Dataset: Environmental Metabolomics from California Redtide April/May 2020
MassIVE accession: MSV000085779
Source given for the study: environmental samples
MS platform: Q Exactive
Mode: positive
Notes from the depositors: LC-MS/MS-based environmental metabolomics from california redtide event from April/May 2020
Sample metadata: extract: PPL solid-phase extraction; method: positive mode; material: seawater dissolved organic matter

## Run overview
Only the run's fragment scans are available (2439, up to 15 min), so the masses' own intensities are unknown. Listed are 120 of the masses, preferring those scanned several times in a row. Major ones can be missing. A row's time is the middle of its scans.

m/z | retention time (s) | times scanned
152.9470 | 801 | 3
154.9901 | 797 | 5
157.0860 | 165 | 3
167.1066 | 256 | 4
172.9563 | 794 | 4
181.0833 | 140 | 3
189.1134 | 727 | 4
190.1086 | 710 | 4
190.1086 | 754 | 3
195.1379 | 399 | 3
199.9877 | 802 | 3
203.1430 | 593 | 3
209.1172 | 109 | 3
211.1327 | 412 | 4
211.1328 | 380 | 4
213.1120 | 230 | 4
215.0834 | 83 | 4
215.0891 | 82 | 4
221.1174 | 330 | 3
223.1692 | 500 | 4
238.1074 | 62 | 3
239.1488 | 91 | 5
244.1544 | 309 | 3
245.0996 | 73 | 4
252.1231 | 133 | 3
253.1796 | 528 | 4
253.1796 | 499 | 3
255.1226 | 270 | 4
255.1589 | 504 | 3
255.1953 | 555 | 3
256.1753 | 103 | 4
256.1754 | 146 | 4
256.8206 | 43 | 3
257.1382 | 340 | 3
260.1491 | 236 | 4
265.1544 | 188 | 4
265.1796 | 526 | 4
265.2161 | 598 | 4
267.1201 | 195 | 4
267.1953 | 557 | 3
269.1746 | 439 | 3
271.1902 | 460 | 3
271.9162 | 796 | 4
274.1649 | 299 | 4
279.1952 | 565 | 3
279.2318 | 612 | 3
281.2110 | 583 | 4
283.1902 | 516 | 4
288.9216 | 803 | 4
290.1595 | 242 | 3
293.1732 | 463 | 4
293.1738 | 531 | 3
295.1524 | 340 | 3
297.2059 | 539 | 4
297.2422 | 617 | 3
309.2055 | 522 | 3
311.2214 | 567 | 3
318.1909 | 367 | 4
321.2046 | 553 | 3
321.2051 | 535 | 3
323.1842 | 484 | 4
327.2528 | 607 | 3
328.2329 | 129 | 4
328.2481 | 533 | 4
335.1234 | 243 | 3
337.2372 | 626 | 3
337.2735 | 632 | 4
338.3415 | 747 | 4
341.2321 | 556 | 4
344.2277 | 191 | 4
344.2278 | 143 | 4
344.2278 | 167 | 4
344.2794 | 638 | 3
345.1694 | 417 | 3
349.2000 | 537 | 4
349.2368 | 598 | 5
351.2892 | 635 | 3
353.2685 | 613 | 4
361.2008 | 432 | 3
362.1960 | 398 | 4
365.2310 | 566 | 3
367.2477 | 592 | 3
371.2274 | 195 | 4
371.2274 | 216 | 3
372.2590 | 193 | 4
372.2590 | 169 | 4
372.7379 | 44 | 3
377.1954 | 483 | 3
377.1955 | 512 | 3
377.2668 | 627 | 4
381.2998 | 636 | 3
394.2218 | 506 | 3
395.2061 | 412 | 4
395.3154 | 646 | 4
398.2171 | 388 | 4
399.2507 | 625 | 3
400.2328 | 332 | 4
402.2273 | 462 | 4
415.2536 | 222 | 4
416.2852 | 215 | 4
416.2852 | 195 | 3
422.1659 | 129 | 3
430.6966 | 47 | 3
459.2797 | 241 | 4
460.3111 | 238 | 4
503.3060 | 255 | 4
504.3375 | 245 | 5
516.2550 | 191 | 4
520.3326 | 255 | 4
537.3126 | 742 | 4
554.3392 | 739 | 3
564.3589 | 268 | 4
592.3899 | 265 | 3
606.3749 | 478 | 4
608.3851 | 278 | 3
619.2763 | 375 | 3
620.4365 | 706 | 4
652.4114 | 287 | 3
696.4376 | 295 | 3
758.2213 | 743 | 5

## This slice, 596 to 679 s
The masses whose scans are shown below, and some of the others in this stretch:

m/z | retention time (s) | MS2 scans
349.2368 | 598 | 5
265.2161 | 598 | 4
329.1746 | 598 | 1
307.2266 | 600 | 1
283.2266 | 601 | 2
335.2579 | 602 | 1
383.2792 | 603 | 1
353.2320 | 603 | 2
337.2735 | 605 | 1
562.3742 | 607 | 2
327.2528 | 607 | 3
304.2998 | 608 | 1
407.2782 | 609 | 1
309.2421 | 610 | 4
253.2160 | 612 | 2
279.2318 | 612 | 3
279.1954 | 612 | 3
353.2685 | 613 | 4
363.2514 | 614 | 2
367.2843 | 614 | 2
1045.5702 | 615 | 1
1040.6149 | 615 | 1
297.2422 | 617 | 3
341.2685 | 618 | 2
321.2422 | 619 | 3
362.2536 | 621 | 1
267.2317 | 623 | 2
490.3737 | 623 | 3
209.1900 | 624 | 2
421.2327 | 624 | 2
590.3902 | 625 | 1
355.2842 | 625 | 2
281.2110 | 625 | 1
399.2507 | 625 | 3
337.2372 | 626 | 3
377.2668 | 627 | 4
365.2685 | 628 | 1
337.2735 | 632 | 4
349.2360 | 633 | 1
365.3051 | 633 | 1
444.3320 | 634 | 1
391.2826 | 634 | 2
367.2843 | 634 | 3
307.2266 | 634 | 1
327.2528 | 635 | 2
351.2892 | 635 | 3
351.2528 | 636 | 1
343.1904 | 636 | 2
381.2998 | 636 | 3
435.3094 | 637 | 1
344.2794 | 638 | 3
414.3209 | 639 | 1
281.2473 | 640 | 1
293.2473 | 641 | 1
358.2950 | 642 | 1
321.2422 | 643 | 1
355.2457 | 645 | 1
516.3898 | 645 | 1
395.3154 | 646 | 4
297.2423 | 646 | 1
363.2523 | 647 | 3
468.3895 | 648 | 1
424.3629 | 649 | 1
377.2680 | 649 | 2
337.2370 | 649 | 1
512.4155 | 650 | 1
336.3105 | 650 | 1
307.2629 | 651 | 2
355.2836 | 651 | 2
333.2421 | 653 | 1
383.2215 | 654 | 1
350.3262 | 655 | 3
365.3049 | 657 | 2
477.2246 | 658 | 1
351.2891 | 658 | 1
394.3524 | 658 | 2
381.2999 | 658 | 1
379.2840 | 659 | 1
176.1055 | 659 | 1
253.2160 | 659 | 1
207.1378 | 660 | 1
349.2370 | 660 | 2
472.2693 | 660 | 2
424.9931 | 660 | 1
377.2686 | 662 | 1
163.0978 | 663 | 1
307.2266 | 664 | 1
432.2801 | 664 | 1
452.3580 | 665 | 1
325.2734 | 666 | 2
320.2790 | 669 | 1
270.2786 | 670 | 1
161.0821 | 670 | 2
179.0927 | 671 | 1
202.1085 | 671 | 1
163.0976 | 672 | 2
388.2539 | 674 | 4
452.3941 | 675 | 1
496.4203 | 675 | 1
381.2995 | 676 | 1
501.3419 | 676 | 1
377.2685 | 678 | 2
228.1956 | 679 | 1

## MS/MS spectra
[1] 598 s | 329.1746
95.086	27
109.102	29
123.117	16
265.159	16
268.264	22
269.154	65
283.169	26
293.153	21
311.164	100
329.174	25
The ion is C20H25O4+. This scan alone may not settle the call.
Chance of each structure for C20H24O4 [M+H]+:
- Crocetin, CC(C=CC=C(C)C(=O)O)=CC=CC=C(C)C=CC=C(C)C(=O)O 36%
- not listed 64%

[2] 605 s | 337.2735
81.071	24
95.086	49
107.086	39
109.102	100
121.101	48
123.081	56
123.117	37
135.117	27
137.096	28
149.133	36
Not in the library, but it fragments like FA 20:3 offset by +30.0106 = +CH2O. That gives C21H36O3 ([M+H]+). Treat the relationship as a lead only.

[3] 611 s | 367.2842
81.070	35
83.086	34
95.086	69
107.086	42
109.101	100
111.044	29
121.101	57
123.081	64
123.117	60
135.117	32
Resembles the [M+H-H2O]+ spectrum of FA 18:1;O2 (m/z 297.2424); the precursor differs by +C4H6O. Ion formula C22H39O4+. The scaffold is a hypothesis.

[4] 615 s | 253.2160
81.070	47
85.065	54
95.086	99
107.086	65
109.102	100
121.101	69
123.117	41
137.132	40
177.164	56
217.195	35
The ion is C16H29O2+.

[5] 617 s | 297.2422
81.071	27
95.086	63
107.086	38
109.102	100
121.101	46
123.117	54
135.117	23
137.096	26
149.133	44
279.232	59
The ion is C18H33O3+.

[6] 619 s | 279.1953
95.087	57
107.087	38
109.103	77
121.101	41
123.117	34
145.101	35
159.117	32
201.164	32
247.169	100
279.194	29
The ion is C17H27O3+.

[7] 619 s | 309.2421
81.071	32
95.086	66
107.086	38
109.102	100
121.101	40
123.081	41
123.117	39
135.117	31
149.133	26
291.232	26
The ion is C19H33O3+.

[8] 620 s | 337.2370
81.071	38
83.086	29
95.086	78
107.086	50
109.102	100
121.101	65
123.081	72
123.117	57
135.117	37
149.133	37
The ion is C20H33O4+.

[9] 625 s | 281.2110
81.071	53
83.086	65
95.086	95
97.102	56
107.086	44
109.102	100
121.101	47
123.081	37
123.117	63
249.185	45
The ion is C17H29O3+.

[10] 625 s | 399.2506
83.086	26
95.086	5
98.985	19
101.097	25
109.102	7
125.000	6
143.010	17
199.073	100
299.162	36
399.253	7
Level 3: C18H39O7P | [M+H]+ | Tri(butoxyethyl)phosphate or isomer | CCCCOCCOP(=O)(OCCOCCCC)OCCOCCCC. (Organic phosphoric acids and derivatives)

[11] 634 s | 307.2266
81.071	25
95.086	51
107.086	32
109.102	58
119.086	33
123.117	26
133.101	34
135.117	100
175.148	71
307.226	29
The ion is C19H31O3+.

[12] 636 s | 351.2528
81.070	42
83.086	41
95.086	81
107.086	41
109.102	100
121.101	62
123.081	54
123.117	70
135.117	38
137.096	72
The ion is C21H35O4+.
Chance of each structure:
- CCC1OC(=O)C(C)C(O)C(C)C(O)C(C)CC(C)C(=O)C(C)=CC1C as [M+H-H2O]+ 6%
- CCC1OC(=O)C(C)=CC(C)C(O)C(C)CC(C)C(=O)C(C)=CC1C as [M+H]+ 4%
- not listed 90%

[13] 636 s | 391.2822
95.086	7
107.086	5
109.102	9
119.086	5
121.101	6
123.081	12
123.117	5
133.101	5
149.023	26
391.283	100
The ion is C22H40NaO4+. Another ion of the same compound would help confirm this.

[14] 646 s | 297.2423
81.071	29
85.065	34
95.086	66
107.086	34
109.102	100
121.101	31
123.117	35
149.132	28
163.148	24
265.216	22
The ion is C18H33O3+.

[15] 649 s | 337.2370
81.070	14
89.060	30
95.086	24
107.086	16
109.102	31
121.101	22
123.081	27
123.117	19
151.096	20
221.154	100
The ion is C20H33O4+.

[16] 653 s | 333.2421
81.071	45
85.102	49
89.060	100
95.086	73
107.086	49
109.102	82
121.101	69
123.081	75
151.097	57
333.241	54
Likely formula C21H32O3 ([M+H]+, ion C21H33O3+). This scan alone may not settle the call.

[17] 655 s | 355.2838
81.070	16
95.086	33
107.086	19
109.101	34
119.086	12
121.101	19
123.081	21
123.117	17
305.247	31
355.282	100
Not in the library, but it fragments like FA 20:2 offset by +46.0055 = +CH2O2. Likely C21H38O4, observed as [M+H]+. The formula is firmer than the structure.

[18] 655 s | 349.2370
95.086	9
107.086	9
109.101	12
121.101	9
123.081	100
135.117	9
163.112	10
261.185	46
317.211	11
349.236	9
The ion is C21H33O4+.

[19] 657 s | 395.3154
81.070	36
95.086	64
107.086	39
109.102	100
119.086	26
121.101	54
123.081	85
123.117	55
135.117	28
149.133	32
The ion is C24H43O4+.

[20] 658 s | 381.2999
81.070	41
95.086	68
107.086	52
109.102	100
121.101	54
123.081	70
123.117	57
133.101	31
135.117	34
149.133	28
The ion is C23H41O4+.

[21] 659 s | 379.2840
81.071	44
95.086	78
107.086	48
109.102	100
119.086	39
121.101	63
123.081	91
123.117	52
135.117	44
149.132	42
The ion is C23H39O4+.

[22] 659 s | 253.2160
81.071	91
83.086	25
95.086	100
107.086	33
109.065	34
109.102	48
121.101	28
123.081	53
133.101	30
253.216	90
The ion is C16H29O2+.

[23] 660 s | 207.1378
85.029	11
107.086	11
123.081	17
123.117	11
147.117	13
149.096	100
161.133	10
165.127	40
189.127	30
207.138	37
The ion is C13H19O2+.

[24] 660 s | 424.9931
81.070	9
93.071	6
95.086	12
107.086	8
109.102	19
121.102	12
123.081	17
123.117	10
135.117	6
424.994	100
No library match. Formula: undetermined. Low-mass fragments fit 123.117 C9H15+, 109.102 C8H13+, 107.086 C8H11+, 95.086 C7H11+, 81.070 C6H9+.

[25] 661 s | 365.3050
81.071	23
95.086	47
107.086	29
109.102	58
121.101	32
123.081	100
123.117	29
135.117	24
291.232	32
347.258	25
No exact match. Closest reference: MG 18:1 ([M+H-H2O]+ 339.2894), shifted by +26.0157 (+C2H2). Ion formula C23H41O3+. The formula is firmer than the structure.

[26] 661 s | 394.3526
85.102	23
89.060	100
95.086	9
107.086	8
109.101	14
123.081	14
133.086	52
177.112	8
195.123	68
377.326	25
Likely formula C21H44O5 ([M+NH4]+, ion C21H48NO5+). Class: Organooxygen compounds.
Chance of each structure for C21H44O5 [M+NH4]+:
- 2-[2-[2-(2-tridecoxyethoxy)ethoxy]ethoxy]ethanol, CCCCCCCCCCCCCOCCOCCOCCOCCO 13%
- 2-[2-[2-(2-tridecan-7-yloxyethoxy)ethoxy]ethoxy]ethanol, CCCCCCC(CCCCCC)OCCOCCOCCOCCO 6%
- CCCCCCCCCCCC(C)OCCOCCOCCOCCO (in silico) 4%
- not listed 77%

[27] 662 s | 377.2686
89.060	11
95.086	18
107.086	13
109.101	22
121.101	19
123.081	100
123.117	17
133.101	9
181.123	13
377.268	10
Best ion formula, uncertain: C23H37O4+.

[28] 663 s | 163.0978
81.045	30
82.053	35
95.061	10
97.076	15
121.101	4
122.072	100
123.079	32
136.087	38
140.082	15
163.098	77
The ion is C8H11N4+.

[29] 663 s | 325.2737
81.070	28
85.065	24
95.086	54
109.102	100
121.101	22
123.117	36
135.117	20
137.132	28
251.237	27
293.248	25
The ion is C20H37O3+.

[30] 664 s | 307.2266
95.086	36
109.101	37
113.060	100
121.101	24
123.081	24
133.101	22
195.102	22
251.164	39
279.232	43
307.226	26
The ion is C19H31O3+.

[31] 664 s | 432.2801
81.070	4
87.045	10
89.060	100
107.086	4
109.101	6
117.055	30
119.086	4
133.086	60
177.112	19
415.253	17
[M+NH4]+ of C18H38O10: Nonaethylene glycol, OCCOCCOCCOCCOCCOCCOCCOCCOCCO, or an isomer much like it. Class: Organooxygen compounds.
Chance of each structure for C18H38O10 [M+NH4]+:
- Nonaethylene glycol, OCCOCCOCCOCCOCCOCCOCCOCCOCCO 42%
- not listed 58%

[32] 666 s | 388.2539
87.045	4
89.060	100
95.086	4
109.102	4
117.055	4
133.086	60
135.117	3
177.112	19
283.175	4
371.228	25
[M+NH4]+ of C16H34O9: Octaethylene glycol, OCCOCCOCCOCCOCCOCCOCCOCCO, or an isomer much like it. Class: Organooxygen compounds.
Chance of each structure for C16H34O9 [M+NH4]+:
- Octaethylene glycol, OCCOCCOCCOCCOCCOCCOCCOCCO 45%
- not listed 55%

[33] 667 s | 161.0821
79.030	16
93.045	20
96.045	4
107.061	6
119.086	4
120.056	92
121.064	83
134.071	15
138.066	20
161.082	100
The ion is C8H9N4+.

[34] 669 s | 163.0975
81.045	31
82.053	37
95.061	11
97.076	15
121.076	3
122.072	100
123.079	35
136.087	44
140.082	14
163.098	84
The ion is C8H11N4+.

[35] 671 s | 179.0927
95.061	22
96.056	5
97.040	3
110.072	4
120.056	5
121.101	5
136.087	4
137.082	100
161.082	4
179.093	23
The ion is C8H11N4O+.

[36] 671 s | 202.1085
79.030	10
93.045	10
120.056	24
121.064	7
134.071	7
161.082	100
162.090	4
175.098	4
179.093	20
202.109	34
The ion is C10H12N5+.

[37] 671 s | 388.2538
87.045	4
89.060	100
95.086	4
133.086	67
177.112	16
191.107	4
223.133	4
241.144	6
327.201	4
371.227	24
[M+NH4]+ of C16H34O9: Octaethylene glycol, OCCOCCOCCOCCOCCOCCOCCOCCO, or an isomer much like it. Class: Organooxygen compounds.
Chance of each structure for C16H34O9 [M+NH4]+:
- Octaethylene glycol, OCCOCCOCCOCCOCCOCCOCCOCCO 44%
- not listed 56%

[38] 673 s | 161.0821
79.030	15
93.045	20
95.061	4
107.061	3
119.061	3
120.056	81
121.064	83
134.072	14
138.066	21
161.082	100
The ion is C8H9N4+.

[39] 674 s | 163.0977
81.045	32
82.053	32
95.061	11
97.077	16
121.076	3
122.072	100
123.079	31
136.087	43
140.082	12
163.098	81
The ion is C8H11N4+.

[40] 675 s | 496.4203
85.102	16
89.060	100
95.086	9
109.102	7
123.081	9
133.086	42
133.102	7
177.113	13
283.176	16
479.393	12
[M+NH4]+ of C26H54O7; a weak lead is 3,6,9,12,15,18-Hexaoxadotriacontan-1-ol, CCCCCCCCCCCCCCOCCOCCOCCOCCOCCOCCO or something close to it. Class: Organooxygen compounds.

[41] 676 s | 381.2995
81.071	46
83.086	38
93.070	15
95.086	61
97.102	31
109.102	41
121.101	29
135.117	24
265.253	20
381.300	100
The ion is C23H41O4+. Class: Glycerolipids.

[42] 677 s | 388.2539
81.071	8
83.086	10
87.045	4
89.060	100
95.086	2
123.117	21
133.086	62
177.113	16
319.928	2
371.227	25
[M+NH4]+ of C16H34O9: Octaethylene glycol, OCCOCCOCCOCCOCCOCCOCCOCCO, or an isomer much like it. Class: Organooxygen compounds.
Chance of each structure for C16H34O9 [M+NH4]+:
- Octaethylene glycol, OCCOCCOCCOCCOCCOCCOCCOCCO 44%
- not listed 56%

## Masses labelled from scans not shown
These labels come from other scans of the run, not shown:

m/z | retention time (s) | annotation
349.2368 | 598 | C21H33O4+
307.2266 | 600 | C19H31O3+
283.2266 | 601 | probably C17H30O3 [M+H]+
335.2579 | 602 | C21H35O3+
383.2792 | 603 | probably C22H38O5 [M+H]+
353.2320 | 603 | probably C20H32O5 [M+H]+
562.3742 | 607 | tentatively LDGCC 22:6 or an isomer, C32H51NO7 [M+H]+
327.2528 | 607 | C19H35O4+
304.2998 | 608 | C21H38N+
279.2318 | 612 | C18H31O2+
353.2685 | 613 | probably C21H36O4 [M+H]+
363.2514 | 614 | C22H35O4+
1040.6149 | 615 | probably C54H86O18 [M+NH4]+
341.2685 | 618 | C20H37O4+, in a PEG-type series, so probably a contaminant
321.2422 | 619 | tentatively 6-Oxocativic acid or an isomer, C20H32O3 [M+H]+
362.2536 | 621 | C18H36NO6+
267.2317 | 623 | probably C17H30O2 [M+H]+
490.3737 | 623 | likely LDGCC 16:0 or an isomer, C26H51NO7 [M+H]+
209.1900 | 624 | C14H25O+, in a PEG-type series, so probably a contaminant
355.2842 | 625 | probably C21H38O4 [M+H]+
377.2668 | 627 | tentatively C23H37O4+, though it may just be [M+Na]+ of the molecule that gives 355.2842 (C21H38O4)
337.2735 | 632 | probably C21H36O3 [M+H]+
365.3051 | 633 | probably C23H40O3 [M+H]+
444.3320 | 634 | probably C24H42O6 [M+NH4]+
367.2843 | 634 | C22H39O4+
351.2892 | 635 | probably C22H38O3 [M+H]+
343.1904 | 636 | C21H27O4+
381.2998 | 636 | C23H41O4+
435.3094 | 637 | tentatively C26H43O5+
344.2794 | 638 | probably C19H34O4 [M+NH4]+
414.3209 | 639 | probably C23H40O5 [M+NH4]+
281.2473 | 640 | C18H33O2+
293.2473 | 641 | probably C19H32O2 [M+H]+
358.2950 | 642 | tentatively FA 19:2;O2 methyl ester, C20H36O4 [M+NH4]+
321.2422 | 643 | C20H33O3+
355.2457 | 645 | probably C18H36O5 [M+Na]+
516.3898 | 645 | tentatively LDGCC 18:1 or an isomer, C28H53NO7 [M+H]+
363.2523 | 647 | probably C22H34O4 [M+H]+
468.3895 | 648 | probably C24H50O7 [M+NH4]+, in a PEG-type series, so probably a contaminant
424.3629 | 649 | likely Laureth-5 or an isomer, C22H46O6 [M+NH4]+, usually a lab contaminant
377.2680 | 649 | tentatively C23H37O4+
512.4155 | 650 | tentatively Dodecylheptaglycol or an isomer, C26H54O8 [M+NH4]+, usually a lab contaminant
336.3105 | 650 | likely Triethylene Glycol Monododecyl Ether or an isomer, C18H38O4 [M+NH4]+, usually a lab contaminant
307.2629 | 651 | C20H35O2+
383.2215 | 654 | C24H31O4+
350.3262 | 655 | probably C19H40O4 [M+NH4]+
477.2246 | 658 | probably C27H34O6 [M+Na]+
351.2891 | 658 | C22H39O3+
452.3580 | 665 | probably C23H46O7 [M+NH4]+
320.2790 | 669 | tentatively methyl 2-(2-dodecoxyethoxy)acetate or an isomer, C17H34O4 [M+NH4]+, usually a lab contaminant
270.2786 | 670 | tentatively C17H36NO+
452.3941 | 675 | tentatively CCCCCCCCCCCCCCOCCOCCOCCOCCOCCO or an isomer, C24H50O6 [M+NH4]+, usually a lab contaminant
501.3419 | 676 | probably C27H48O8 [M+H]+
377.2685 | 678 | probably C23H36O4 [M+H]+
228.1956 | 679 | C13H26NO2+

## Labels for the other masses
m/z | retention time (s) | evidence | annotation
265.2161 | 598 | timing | probably [M+H-H2O]+ of the molecule that gives 283.2266 (C17H30O3)
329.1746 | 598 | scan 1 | probably C20H25O4+
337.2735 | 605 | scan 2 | probably C21H36O3 [M+H]+
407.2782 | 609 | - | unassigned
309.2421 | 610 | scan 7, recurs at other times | C19H33O3+ (perhaps background, or a peak's tail)
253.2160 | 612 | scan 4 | C16H29O2+, in a PEG-type series, so probably a contaminant
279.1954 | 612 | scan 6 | C17H27O3+
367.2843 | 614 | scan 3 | C22H39O4+
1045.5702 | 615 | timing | probably [M+Na]+ of the molecule that gives 1040.6149 (C54H86O18)
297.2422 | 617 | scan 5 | C18H33O3+, in a PEG-type series, so probably a contaminant
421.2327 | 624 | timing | probably [M+Na]+ of the molecule that gives 399.2507 (tentatively Tri(butoxyethyl)phosphate or an isomer), usually a lab contaminant
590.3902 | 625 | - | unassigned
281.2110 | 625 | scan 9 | C17H29O3+
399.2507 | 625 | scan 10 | tentatively Tri(butoxyethyl)phosphate or an isomer, C18H39O7P [M+H]+, usually a lab contaminant
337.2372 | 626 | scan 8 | C20H33O4+
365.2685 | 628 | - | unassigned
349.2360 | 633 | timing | probably [M+Na]+ of the molecule that gives 344.2794 (C19H34O4)
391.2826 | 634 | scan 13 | probably C22H40NaO4+
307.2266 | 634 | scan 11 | C19H31O3+
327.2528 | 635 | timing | probably [M+H]+ of the molecule that gives 344.2794 (C19H34O4)
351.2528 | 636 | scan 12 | C21H35O4+
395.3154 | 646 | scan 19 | C24H43O4+
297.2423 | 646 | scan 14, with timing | probably [M+H-2H2O]+ of the molecule that gives 355.2457 (C18H36O5)
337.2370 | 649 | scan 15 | C20H33O4+
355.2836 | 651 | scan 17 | probably C21H38O4 [M+H]+
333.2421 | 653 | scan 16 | probably C21H32O3 [M+H]+
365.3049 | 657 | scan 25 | C23H41O3+
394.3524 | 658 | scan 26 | probably C21H44O5 [M+NH4]+
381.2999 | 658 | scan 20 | C23H41O4+
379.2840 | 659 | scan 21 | C23H39O4+
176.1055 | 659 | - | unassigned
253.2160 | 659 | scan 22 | C16H29O2+, in a PEG-type series, so probably a contaminant
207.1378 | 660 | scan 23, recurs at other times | C13H19O2+ (perhaps background, or a peak's tail)
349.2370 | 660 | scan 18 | C21H33O4+
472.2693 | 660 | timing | probably [M+NH4]+ of the molecule that gives 477.2246 (C27H34O6)
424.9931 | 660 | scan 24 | unassigned
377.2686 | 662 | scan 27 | tentatively C23H37O4+
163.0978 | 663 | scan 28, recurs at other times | C8H11N4+ (perhaps background, or a peak's tail)
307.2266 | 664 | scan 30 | C19H31O3+
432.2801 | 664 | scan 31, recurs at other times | Nonaethylene glycol or an isomer, C18H38O10 [M+NH4]+, usually a lab contaminant (perhaps background, or a peak's tail)
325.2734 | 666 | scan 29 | C20H37O3+
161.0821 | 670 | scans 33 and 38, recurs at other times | C8H9N4+ (perhaps background, or a peak's tail)
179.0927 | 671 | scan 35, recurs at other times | C8H11N4O+ (perhaps background, or a peak's tail)
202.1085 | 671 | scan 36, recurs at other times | C10H12N5+ (perhaps background, or a peak's tail)
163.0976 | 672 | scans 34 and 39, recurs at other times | C8H11N4+ (perhaps background, or a peak's tail)
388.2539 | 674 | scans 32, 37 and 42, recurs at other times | Octaethylene glycol or an isomer, C16H34O9 [M+NH4]+, usually a lab contaminant (perhaps background, or a peak's tail)
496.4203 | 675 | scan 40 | tentatively 3,6,9,12,15,18-Hexaoxadotriacontan-1-ol or an isomer, C26H54O7 [M+NH4]+, usually a lab contaminant
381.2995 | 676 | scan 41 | C23H41O4+

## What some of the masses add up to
- At 601 s, 2 masses probably come from one molecule, C17H30O3: 283.2266 [M+H]+ and 265.2161 [M+H-H2O]+.
- At 615 s, 2 masses probably come from one molecule, C54H86O18: 1040.6149 [M+NH4]+ and 1045.5702 [M+Na]+.
- At 625 s, 2 masses probably come from one molecule, tentatively Tri(butoxyethyl)phosphate or an isomer (C18H39O7P), usually a lab contaminant: 399.2507 [M+H]+ and 421.2327 [M+Na]+.
- At 638 s, 3 masses probably come from one molecule, C19H34O4: 344.2794 [M+NH4]+, 327.2528 [M+H]+ and 349.2360 [M+Na]+.
- At 645 s, 2 masses probably come from one molecule, C18H36O5: 355.2457 [M+Na]+ and 297.2423 [M+H-2H2O]+.
- At 658 s, 2 masses probably come from one molecule, C27H34O6: 477.2246 [M+Na]+ and 472.2693 [M+NH4]+.